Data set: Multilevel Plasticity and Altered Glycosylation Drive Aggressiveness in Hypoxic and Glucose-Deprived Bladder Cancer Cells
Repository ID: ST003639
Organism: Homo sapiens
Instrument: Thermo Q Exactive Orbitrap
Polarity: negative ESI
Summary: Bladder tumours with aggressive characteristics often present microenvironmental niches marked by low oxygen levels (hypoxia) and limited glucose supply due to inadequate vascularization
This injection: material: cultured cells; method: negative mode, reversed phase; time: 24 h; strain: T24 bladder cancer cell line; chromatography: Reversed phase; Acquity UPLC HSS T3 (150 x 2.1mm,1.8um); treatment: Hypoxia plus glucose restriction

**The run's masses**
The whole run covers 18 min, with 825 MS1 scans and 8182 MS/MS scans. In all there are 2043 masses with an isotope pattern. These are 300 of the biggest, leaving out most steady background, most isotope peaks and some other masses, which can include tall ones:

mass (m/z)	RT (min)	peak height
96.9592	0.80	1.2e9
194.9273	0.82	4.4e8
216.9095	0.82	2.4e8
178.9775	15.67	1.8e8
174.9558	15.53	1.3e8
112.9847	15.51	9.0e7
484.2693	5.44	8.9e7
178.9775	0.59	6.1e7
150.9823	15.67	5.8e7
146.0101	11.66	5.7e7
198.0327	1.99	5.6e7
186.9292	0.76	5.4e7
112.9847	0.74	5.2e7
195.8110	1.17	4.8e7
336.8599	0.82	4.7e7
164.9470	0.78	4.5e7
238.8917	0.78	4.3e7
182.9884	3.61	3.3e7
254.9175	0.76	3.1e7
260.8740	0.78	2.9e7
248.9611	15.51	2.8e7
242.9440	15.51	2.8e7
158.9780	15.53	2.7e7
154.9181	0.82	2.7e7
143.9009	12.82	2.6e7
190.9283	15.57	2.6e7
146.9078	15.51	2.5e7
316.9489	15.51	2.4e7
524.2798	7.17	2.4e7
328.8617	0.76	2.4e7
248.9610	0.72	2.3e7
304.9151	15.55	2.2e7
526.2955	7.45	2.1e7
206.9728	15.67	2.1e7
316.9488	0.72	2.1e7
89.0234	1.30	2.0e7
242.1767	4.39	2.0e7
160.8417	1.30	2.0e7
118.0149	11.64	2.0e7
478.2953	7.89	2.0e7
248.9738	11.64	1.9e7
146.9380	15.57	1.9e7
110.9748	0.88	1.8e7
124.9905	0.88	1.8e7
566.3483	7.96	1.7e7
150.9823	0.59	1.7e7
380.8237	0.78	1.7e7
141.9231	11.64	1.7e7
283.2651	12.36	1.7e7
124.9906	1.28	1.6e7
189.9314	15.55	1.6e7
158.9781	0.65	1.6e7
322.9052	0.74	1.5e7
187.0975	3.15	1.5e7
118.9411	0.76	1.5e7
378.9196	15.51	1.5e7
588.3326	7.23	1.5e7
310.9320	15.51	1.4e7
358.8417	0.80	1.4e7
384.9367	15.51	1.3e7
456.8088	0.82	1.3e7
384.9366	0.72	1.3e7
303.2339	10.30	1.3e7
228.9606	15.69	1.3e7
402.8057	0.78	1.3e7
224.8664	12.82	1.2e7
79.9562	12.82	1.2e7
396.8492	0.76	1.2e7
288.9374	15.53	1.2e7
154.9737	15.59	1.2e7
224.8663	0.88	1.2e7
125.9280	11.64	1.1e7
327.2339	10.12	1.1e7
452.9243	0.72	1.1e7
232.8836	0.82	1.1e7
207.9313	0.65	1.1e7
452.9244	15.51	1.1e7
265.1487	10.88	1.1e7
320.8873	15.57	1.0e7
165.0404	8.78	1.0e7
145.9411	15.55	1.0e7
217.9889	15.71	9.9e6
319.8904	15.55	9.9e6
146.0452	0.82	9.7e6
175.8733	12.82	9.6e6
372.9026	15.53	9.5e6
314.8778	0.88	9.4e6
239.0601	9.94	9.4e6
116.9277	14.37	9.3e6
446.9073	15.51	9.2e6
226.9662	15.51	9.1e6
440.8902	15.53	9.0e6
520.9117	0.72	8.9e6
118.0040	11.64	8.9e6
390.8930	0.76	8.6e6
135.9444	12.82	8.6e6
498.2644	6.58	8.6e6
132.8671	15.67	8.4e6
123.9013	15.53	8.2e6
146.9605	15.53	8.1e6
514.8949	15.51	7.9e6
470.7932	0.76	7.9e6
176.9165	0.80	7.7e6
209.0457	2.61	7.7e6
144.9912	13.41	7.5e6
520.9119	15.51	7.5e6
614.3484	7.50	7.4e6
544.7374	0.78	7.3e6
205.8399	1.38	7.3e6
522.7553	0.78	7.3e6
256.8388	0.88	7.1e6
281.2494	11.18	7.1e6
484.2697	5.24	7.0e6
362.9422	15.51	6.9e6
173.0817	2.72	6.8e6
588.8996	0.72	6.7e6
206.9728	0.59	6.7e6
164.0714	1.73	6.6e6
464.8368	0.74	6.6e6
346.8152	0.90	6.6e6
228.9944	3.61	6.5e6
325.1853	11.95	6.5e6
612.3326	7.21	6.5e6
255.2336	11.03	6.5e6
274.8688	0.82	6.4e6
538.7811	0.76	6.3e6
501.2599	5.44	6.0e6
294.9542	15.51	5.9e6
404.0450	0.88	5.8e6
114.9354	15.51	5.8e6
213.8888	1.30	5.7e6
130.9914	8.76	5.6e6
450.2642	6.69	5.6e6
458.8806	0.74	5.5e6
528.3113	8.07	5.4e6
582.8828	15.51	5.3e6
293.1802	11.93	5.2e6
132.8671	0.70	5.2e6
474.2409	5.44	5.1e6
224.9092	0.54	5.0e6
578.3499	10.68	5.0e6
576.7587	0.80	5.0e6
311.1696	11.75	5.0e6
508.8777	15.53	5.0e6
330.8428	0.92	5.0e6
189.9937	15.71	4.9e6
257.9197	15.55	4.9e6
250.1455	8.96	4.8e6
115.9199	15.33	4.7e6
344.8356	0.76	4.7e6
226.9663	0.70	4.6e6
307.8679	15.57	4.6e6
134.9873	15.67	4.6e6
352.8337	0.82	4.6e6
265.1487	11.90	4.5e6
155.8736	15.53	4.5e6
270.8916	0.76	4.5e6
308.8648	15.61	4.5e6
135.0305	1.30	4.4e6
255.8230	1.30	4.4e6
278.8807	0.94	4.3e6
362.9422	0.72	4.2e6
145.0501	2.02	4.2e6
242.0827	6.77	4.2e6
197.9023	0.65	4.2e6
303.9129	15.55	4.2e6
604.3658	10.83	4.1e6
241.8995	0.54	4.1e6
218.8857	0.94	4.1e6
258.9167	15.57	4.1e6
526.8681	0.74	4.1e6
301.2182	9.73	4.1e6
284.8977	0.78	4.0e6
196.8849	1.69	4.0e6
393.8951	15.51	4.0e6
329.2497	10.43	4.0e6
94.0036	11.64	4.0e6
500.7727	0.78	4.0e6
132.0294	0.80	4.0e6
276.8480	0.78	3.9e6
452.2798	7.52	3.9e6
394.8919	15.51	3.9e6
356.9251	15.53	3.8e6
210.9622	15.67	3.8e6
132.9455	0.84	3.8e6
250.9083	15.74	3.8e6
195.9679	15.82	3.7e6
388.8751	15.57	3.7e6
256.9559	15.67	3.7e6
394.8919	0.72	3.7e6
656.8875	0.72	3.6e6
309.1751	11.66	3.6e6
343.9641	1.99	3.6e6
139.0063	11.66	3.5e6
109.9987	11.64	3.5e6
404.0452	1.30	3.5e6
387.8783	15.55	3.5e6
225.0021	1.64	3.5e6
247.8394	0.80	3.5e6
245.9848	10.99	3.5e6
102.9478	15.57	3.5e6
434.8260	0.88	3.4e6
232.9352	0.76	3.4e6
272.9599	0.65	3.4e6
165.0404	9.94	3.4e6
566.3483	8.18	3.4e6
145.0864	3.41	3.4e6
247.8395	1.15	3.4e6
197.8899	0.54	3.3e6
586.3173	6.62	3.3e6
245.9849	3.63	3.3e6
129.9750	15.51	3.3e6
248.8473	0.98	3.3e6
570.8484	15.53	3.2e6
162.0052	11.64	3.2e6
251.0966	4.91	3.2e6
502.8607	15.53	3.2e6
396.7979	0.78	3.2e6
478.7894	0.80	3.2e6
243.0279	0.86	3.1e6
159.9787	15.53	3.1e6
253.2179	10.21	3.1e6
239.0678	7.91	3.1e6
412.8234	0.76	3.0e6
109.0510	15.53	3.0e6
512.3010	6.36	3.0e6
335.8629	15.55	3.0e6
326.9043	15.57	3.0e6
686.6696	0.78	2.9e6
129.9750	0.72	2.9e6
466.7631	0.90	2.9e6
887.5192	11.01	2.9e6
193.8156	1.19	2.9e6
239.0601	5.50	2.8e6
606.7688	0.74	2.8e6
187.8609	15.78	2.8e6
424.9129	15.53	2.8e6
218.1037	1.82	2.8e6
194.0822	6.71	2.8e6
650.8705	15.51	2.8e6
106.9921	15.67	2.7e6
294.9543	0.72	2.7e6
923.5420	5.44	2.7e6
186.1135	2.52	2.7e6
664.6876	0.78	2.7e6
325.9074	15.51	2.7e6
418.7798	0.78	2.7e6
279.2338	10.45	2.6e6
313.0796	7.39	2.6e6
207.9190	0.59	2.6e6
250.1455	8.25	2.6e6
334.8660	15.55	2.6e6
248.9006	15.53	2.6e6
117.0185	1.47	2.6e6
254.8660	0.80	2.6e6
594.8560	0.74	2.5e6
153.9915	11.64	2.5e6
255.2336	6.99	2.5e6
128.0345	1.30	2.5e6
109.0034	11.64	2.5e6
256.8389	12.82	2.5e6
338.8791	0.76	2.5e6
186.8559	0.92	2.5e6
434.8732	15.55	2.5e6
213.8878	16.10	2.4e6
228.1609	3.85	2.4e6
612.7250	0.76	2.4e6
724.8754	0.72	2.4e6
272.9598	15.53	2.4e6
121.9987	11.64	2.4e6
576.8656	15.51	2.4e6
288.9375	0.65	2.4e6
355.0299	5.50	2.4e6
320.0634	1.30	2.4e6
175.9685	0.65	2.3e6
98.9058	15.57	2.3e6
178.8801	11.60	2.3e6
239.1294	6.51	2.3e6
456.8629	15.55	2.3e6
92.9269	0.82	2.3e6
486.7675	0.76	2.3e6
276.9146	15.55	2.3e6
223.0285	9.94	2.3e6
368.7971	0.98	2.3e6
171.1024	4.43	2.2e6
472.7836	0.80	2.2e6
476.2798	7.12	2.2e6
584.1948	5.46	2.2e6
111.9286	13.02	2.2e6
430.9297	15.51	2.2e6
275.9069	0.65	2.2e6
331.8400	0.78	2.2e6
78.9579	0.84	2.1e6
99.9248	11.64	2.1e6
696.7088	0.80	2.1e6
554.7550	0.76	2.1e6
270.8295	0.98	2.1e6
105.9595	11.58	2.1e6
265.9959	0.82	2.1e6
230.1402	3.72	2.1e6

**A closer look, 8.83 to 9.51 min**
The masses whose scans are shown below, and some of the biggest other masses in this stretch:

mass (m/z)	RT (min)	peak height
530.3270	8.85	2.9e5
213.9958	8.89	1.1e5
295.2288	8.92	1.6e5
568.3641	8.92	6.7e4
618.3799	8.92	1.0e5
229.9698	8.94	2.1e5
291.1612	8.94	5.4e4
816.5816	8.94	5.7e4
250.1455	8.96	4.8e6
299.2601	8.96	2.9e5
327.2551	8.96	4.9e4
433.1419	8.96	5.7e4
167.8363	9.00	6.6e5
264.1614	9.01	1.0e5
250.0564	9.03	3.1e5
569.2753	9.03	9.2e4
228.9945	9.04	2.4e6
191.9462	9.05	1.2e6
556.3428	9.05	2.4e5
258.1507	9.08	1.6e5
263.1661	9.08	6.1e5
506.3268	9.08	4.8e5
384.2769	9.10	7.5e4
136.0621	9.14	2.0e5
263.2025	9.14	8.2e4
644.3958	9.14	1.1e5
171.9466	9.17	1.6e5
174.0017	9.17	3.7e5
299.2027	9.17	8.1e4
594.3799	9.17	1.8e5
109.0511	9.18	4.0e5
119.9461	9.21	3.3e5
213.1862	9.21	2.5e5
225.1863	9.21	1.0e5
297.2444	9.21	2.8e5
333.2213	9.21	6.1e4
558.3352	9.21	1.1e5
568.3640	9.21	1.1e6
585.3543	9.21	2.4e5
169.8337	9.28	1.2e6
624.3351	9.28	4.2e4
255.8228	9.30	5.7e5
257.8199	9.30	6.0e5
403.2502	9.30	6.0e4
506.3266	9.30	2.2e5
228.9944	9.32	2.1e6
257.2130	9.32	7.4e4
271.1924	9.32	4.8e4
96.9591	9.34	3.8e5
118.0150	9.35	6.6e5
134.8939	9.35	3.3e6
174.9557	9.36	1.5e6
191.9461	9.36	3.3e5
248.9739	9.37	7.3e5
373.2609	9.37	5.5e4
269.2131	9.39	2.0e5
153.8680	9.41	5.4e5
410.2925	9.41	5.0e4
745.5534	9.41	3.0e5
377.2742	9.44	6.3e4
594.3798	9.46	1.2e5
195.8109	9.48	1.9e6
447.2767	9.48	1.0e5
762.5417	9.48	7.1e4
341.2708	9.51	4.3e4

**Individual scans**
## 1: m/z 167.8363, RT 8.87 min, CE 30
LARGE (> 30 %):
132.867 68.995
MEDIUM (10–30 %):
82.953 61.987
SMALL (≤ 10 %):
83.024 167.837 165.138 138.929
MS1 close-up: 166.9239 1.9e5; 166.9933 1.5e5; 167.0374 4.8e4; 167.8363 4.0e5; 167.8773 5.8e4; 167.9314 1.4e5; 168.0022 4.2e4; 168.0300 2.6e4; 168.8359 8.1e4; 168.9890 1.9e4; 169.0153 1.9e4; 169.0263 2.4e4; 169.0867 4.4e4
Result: Likely inorganic or metal-containing ion. (p = 0.80)

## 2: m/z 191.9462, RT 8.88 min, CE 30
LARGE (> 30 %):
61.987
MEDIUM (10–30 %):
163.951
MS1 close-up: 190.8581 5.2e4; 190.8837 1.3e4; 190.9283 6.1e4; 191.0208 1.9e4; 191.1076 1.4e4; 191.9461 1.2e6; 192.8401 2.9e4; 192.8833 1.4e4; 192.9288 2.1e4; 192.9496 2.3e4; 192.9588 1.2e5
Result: Likely inorganic or metal-containing ion. A better scan would help confirm this. (p = 0.78)

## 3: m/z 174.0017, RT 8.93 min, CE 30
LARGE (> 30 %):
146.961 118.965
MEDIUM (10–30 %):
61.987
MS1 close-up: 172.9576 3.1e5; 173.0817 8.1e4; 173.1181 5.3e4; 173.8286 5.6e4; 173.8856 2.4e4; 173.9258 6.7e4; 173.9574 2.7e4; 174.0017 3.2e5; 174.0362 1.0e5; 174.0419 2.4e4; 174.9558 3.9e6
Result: Likely inorganic or metal-containing ion. (p = 0.80)

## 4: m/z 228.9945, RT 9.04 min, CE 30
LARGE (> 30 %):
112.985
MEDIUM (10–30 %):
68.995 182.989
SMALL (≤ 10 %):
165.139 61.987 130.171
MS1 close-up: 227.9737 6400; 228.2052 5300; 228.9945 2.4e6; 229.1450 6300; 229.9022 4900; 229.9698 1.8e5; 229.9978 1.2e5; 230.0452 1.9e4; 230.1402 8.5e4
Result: Composition C4H3F6O4-; not identified further. A better scan would help confirm this.

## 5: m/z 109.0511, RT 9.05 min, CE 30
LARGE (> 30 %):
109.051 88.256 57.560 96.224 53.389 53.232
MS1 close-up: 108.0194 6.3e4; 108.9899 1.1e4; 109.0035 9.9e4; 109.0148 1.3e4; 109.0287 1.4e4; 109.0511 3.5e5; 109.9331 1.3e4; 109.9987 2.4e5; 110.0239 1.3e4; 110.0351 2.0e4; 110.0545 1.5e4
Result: Ion formula probably C3H9O4-. A better scan would help confirm this. Much of the strong signal is not assigned to this ion.

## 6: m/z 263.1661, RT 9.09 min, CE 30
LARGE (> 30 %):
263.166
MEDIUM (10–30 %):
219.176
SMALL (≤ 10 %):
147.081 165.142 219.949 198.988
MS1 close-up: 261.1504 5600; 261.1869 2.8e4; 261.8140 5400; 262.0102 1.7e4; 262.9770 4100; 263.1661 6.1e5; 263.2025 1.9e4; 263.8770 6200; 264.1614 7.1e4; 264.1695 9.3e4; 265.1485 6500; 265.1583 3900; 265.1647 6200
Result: Ion formula probably C16H23O3-. A better scan would help confirm this. (p = 0.86).
Annotated peaks: 263.166 = C16H23O3- (precursor); 219.176 = C15H23O- (CO2 lost)

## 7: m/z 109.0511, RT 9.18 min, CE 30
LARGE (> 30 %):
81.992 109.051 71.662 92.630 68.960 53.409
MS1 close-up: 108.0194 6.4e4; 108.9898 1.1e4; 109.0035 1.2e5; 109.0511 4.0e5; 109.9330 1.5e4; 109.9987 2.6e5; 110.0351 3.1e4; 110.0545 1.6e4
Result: Ion formula probably C3H9O4-. A better scan would help confirm this. Much of the strong signal is not assigned to this ion.

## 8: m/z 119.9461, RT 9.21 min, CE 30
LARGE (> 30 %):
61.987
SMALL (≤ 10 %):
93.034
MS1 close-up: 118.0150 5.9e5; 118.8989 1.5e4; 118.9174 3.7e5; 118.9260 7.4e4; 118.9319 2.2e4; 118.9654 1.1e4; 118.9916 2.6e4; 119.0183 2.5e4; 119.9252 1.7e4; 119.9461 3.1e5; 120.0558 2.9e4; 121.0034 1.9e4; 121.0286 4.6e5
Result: Likely inorganic or metal-containing ion. (p = 0.65)

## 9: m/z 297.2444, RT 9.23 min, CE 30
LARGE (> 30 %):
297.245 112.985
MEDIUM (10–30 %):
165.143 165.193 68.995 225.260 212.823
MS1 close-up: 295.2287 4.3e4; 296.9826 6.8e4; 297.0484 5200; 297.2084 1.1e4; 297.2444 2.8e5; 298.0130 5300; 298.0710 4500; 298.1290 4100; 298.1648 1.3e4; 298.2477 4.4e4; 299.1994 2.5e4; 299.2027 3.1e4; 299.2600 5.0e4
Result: Composition C18H33O3-; not identified further. A better scan would help confirm this.

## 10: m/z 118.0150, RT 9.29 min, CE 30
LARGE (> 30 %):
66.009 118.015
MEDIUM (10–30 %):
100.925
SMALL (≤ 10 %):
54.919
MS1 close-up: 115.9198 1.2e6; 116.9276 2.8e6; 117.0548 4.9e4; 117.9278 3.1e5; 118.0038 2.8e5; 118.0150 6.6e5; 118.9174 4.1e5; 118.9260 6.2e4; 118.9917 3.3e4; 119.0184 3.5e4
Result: Ion formula probably C3H4NO4-. A better scan would help confirm this. The spectrum may be mixed.

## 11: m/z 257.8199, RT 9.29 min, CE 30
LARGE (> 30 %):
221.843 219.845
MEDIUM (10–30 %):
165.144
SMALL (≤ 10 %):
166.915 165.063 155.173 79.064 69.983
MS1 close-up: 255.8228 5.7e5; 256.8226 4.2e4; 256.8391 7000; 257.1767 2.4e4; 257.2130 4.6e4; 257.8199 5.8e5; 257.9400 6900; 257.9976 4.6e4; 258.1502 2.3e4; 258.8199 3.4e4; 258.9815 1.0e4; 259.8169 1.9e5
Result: Likely inorganic or metal-containing ion. A better scan would help confirm this. (p = 0.78)

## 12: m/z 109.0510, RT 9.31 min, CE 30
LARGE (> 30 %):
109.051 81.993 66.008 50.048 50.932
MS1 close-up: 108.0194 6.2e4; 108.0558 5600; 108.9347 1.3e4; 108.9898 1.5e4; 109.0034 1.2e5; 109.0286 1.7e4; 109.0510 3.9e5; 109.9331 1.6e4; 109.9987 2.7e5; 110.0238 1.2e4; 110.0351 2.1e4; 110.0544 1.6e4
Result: Ion formula probably C3H9O4-. A better scan would help confirm this. Much of the strong signal is not assigned to this ion.

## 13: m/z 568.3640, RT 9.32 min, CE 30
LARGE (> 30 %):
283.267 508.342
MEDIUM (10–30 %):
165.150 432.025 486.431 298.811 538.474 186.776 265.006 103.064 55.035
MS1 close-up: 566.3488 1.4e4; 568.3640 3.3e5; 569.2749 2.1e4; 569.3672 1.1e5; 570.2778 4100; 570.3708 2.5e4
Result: Lipid: LPC 18:0 (C26H54NO7P, [M+HCOO]-).
Annotated peaks: 508.342 = C25H51NO7P- (C2H4O2 lost); 283.267 = C18H35O2-

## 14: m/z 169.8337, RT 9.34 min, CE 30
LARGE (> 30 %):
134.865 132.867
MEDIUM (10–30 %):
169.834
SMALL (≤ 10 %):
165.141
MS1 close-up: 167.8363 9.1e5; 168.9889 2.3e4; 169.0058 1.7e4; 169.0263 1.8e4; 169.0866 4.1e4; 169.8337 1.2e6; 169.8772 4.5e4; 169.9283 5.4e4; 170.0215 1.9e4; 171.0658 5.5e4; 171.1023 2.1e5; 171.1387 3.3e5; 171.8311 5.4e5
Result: Likely inorganic or metal-containing ion. (p = 0.80)

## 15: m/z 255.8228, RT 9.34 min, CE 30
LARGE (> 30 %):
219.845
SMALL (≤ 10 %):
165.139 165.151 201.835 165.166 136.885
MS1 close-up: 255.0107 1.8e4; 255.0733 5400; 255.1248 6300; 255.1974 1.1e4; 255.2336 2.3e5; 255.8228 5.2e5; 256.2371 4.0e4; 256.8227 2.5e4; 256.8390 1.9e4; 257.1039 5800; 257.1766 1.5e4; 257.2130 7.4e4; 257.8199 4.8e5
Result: Likely inorganic or metal-containing ion. (p = 0.65)

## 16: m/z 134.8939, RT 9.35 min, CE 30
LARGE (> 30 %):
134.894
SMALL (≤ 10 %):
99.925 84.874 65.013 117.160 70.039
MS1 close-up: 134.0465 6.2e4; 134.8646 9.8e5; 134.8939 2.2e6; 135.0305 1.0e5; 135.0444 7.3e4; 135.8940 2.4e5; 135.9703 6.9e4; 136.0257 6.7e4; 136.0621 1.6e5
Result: Likely inorganic or metal-containing ion. A better scan would help confirm this. (p = 0.77)

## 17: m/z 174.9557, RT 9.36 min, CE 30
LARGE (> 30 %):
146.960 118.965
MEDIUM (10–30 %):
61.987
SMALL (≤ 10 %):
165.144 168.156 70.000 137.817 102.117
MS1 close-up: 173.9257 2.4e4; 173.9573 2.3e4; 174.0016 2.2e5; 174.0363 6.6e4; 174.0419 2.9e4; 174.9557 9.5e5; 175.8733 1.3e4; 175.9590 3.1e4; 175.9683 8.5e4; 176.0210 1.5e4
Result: Likely inorganic or metal-containing ion. (p = 0.80)

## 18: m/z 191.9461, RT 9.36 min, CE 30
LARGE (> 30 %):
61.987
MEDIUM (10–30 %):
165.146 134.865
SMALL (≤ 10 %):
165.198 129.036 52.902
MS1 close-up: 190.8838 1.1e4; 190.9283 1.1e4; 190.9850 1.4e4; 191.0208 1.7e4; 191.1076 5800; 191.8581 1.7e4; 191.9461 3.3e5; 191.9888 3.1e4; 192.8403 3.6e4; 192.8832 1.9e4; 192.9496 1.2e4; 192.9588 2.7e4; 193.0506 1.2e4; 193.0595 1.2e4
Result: Likely inorganic or metal-containing ion. (p = 0.65)

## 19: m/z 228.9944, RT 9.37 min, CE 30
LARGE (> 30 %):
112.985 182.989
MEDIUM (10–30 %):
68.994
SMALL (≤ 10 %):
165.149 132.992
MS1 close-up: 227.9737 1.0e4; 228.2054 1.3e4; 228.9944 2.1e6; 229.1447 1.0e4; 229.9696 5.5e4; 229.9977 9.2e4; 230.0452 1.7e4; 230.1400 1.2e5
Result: Composition C4H3F6O4-; not identified further. This ion alone may not settle the call.

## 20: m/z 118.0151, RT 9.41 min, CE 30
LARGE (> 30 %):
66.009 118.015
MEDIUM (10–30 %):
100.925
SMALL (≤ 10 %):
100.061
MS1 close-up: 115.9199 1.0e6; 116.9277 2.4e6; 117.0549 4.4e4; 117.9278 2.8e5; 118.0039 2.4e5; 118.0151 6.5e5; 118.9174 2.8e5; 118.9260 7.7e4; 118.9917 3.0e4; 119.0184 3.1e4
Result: Ion formula probably C3H4NO4-. A better scan would help confirm this.

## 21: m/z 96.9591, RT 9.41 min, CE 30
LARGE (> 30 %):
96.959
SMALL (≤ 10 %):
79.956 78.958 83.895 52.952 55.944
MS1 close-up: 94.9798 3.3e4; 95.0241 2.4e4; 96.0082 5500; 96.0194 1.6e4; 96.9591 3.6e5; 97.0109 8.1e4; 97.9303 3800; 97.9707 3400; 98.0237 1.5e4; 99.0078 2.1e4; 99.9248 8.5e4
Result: Likely inorganic or metal-containing ion. (p = 0.65)

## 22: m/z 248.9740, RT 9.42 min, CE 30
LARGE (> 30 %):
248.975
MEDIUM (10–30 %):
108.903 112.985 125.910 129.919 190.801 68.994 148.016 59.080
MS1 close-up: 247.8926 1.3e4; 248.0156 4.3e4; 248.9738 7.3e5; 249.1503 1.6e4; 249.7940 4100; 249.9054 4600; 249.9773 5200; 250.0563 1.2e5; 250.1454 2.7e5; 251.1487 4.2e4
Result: Likely inorganic or metal-containing ion. (p = 0.65)

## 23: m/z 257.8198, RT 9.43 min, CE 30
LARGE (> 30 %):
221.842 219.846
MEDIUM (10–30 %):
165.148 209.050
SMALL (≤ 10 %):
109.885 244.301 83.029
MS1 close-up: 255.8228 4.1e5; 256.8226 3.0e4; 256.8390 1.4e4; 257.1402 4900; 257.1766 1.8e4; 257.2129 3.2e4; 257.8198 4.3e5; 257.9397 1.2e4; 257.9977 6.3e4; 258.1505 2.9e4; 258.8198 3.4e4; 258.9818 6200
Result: Likely inorganic or metal-containing ion. A better scan would help confirm this. (p = 0.78)

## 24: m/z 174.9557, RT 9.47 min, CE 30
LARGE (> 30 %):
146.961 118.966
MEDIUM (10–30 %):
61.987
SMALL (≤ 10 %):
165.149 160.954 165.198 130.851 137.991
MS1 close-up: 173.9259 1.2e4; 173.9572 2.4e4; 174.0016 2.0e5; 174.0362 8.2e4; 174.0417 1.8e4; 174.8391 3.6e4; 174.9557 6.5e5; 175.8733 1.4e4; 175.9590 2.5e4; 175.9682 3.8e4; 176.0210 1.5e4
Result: Likely inorganic or metal-containing ion. (p = 0.80)

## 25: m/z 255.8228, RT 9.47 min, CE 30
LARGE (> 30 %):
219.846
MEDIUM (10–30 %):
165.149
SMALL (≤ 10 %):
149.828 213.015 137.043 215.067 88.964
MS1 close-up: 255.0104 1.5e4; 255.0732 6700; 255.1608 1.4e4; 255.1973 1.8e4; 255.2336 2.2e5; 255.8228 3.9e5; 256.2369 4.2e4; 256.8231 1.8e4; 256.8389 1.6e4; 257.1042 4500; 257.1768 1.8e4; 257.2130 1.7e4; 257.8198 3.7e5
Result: Likely inorganic or metal-containing ion. A better scan would help confirm this. (p = 0.78)

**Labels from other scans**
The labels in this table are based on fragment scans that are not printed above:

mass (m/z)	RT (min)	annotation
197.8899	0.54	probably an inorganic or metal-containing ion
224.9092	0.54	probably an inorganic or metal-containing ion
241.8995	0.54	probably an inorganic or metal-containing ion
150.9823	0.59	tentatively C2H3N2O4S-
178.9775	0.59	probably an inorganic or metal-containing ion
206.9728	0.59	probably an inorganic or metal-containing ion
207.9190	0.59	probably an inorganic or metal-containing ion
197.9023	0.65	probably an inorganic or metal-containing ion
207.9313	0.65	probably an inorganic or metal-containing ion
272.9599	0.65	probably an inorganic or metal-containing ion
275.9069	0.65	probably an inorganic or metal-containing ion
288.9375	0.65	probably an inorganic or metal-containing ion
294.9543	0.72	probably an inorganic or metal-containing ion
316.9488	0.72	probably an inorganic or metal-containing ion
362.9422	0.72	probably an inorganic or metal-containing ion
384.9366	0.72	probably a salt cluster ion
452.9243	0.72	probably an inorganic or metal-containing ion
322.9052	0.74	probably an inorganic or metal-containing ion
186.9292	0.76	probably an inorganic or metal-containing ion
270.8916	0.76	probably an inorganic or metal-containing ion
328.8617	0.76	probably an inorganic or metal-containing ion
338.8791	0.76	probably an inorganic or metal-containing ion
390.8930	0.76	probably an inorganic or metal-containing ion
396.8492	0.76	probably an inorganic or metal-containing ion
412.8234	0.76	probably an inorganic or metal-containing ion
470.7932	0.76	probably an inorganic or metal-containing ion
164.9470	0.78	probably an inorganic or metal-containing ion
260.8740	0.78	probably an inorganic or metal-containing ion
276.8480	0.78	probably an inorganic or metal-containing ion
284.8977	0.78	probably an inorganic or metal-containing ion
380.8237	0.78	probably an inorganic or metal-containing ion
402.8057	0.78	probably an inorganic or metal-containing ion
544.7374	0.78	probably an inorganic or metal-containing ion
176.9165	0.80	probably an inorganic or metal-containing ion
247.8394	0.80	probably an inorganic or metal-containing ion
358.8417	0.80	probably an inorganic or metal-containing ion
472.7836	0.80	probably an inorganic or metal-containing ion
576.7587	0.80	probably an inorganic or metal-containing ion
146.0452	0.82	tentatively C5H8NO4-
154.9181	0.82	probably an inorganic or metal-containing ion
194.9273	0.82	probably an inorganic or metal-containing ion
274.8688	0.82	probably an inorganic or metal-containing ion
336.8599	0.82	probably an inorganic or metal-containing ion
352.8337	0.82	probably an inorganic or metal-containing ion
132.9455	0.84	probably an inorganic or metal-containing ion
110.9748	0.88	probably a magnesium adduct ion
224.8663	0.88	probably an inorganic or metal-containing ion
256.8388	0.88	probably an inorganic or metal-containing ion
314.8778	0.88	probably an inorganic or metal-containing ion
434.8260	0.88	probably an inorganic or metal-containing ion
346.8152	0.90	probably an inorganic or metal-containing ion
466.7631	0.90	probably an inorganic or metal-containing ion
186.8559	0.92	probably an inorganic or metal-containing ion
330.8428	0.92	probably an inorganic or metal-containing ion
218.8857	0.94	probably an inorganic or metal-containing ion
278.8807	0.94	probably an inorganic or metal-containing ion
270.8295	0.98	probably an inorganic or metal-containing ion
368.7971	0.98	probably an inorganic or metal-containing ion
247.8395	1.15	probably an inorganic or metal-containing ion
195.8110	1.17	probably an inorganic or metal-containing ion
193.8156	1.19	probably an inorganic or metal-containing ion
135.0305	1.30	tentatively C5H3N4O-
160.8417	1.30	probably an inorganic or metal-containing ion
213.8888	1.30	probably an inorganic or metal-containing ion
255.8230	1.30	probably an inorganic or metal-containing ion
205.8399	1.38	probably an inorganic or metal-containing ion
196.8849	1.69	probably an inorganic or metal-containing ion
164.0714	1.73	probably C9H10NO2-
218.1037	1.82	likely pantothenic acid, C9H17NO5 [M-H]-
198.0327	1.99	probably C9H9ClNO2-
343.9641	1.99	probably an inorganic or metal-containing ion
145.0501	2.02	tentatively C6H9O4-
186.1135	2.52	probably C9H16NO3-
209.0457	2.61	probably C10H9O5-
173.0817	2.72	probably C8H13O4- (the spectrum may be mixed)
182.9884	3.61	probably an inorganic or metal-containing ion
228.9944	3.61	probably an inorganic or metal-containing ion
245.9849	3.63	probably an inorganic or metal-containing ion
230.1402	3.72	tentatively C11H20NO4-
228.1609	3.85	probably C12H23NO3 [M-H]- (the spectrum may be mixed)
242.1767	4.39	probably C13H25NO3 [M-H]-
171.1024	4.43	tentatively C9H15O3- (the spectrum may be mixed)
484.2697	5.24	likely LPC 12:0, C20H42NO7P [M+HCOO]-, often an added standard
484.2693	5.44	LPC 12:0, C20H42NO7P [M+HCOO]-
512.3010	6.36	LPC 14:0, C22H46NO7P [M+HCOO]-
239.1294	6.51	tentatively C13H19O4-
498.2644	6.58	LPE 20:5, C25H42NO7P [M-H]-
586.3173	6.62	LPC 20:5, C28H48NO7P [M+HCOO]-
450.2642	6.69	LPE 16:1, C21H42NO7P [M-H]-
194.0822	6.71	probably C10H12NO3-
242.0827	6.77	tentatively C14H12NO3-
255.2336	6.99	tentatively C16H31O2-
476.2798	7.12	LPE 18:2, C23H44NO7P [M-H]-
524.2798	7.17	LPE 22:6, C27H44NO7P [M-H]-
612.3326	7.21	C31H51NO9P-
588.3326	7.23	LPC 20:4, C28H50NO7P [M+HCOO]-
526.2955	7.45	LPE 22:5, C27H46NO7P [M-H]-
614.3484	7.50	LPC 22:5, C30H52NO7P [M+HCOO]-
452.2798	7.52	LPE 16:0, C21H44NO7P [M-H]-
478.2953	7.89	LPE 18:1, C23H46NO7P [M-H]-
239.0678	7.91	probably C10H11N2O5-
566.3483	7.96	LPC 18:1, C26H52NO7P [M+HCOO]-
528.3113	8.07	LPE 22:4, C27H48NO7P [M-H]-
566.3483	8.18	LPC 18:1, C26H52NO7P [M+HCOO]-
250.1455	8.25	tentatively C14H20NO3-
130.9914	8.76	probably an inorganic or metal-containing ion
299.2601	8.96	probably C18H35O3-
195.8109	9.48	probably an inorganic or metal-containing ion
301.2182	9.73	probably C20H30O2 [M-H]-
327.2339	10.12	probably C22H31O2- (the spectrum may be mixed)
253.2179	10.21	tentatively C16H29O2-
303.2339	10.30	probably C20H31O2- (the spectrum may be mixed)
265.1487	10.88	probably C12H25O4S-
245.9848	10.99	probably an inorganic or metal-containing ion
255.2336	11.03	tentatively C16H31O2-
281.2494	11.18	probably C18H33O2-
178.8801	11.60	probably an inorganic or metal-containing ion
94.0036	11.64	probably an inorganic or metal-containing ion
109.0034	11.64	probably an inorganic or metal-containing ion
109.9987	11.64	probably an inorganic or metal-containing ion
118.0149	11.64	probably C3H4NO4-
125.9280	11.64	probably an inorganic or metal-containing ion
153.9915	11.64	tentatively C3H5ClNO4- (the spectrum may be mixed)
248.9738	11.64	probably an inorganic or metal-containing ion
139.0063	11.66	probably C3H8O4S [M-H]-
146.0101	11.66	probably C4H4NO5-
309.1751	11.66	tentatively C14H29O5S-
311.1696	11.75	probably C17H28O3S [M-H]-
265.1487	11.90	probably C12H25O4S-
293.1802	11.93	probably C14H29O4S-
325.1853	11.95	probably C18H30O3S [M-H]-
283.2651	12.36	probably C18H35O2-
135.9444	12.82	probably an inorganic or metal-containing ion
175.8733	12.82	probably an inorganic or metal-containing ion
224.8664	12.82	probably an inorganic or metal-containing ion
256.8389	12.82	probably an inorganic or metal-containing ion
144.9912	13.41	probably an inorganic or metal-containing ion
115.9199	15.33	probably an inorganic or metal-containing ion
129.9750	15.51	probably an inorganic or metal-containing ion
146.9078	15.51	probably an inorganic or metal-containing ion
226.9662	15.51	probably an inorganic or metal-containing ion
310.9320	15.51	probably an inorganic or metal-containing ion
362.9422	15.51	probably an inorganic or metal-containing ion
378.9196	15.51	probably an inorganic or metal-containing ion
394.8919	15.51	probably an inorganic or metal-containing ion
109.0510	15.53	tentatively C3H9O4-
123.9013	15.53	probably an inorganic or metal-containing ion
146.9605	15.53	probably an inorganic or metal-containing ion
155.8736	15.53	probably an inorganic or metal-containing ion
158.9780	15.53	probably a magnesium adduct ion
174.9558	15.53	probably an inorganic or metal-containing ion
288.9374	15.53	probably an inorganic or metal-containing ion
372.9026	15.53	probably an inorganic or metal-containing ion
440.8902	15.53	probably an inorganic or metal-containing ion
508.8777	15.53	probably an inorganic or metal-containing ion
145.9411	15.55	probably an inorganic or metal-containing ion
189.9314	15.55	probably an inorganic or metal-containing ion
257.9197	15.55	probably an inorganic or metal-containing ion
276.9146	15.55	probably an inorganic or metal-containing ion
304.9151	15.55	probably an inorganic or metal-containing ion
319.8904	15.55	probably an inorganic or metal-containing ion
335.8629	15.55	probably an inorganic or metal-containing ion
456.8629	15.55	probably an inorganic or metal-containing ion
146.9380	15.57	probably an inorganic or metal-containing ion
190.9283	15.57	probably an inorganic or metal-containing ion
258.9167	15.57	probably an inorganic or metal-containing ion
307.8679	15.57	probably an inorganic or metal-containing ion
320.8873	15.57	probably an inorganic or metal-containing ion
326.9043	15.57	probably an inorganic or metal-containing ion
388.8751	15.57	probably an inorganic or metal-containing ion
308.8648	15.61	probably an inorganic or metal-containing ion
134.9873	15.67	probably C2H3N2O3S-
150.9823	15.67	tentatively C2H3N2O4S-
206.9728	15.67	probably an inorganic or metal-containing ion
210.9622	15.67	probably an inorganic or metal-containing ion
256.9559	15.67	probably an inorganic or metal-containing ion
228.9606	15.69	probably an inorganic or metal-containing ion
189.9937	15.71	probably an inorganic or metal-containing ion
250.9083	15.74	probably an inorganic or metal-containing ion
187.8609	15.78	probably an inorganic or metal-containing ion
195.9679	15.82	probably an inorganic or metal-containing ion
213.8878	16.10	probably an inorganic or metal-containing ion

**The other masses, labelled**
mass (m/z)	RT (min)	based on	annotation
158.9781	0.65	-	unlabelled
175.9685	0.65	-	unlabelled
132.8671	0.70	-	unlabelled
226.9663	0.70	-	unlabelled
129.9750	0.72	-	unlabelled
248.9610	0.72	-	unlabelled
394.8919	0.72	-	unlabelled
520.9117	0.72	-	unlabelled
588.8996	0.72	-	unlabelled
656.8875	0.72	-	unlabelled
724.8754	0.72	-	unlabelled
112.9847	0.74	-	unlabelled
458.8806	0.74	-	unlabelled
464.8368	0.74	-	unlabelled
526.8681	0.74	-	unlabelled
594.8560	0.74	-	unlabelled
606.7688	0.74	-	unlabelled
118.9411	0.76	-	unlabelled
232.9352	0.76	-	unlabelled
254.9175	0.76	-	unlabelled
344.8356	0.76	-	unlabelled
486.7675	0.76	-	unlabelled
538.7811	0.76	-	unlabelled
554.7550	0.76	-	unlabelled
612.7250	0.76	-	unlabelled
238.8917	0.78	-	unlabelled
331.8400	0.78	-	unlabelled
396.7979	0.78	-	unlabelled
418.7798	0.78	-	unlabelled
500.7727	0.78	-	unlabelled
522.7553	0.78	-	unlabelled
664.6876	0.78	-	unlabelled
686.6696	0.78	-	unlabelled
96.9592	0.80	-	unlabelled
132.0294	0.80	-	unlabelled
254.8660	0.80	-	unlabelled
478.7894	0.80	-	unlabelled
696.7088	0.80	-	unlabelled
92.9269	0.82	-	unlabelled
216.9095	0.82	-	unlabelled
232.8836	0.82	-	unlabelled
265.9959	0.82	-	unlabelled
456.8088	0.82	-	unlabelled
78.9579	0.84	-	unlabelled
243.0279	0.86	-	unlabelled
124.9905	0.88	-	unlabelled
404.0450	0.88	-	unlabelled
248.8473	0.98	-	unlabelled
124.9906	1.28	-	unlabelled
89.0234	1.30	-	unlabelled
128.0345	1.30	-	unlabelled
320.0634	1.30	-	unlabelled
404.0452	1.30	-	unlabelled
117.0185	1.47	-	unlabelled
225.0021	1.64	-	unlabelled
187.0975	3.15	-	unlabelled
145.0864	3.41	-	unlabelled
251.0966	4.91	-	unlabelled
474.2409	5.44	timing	probably [M+Cl]- of the molecule that gives 484.2693 (LPC 12:0)
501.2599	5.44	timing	probably [M+NO3]- of the molecule that gives 484.2693 (LPC 12:0)
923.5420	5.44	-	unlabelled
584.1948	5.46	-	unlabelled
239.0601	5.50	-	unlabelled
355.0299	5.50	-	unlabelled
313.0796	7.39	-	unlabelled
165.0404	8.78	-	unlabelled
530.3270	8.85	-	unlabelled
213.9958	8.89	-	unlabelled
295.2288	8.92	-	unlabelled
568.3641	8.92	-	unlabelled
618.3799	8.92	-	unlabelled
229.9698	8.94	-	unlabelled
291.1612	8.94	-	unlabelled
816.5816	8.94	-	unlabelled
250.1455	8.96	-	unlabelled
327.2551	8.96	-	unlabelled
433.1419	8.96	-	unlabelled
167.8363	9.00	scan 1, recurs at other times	probably an inorganic or metal-containing ion (perhaps background, or a peak's tail)
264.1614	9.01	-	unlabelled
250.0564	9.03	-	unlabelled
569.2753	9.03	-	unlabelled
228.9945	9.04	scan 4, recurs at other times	probably C4H3F6O4- (perhaps background, or a peak's tail)
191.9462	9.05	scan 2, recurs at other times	probably an inorganic or metal-containing ion (perhaps background, or a peak's tail)
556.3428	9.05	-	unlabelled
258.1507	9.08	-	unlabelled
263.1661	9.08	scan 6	tentatively C16H23O3-
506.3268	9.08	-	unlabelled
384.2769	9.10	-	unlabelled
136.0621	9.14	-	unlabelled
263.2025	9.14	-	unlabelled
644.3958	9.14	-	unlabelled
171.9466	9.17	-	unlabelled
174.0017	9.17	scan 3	probably an inorganic or metal-containing ion
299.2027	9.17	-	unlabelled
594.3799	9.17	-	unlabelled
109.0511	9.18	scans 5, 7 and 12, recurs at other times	tentatively C3H9O4- (the spectrum may be mixed) (perhaps background, or a peak's tail)
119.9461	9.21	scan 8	probably an inorganic or metal-containing ion
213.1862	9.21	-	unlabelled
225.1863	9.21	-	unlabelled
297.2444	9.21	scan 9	probably C18H33O3-
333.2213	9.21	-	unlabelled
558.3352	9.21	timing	probably [M+Cl]- of the molecule that gives 568.3640 (LPC 18:0)
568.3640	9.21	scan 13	LPC 18:0, C26H54NO7P [M+HCOO]-
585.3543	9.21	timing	probably [M+NO3]- of the molecule that gives 568.3640 (LPC 18:0)
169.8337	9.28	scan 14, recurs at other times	probably an inorganic or metal-containing ion (perhaps background, or a peak's tail)
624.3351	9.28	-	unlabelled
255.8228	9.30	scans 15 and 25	probably an inorganic or metal-containing ion
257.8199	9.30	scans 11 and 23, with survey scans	probably an isotope peak of 255.8228
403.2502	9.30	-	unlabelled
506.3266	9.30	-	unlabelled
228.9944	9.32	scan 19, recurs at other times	probably C4H3F6O4- (perhaps background, or a peak's tail)
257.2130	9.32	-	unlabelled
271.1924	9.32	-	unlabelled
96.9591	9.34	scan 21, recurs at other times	probably an inorganic or metal-containing ion (perhaps background, or a peak's tail)
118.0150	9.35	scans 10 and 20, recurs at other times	tentatively C3H4NO4- (the spectrum may be mixed) (perhaps background, or a peak's tail)
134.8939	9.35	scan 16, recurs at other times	probably an inorganic or metal-containing ion (perhaps background, or a peak's tail)
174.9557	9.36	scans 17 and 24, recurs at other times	probably an inorganic or metal-containing ion (perhaps background, or a peak's tail)
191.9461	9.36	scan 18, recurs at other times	probably an inorganic or metal-containing ion (perhaps background, or a peak's tail)
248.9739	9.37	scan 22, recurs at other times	probably an inorganic or metal-containing ion (perhaps background, or a peak's tail)
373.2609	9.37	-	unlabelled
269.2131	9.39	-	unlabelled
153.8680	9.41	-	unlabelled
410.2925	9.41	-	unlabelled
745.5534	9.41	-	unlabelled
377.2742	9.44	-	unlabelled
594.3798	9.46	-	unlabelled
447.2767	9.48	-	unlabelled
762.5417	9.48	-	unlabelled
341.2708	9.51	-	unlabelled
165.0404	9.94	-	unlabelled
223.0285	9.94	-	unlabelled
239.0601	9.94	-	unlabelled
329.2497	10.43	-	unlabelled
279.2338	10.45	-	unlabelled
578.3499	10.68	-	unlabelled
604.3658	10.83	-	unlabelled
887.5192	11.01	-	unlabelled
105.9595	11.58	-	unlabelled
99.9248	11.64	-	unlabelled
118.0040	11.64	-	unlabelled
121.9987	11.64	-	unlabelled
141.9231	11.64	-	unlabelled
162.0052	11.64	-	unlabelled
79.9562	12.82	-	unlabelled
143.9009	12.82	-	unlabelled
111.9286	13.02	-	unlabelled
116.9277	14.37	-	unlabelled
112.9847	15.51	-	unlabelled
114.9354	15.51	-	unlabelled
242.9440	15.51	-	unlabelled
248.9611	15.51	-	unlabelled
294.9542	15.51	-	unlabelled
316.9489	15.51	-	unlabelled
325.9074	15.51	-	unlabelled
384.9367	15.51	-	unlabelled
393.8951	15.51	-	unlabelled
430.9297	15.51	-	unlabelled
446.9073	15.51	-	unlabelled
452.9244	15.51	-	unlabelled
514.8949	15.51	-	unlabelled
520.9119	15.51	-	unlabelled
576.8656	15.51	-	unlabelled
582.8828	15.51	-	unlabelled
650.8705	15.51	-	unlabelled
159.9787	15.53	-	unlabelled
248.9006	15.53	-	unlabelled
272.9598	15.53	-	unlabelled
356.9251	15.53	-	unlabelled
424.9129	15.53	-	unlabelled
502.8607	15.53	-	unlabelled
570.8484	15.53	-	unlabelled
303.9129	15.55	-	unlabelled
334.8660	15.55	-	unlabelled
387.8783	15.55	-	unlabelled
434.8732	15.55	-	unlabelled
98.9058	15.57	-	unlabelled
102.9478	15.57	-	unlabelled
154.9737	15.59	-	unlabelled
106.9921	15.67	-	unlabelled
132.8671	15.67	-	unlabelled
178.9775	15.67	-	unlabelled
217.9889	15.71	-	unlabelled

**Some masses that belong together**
- At 5.44 min, 3 masses probably come from one molecule, LPC 12:0 (C20H42NO7P): 484.2693 [M+HCOO]-, 474.2409 [M+Cl]- and 501.2599 [M+NO3]-.
- At 9.21 min, 3 masses probably come from one molecule, LPC 18:0 (C26H54NO7P): 568.3640 [M+HCOO]-, 558.3352 [M+Cl]- and 585.3543 [M+NO3]-.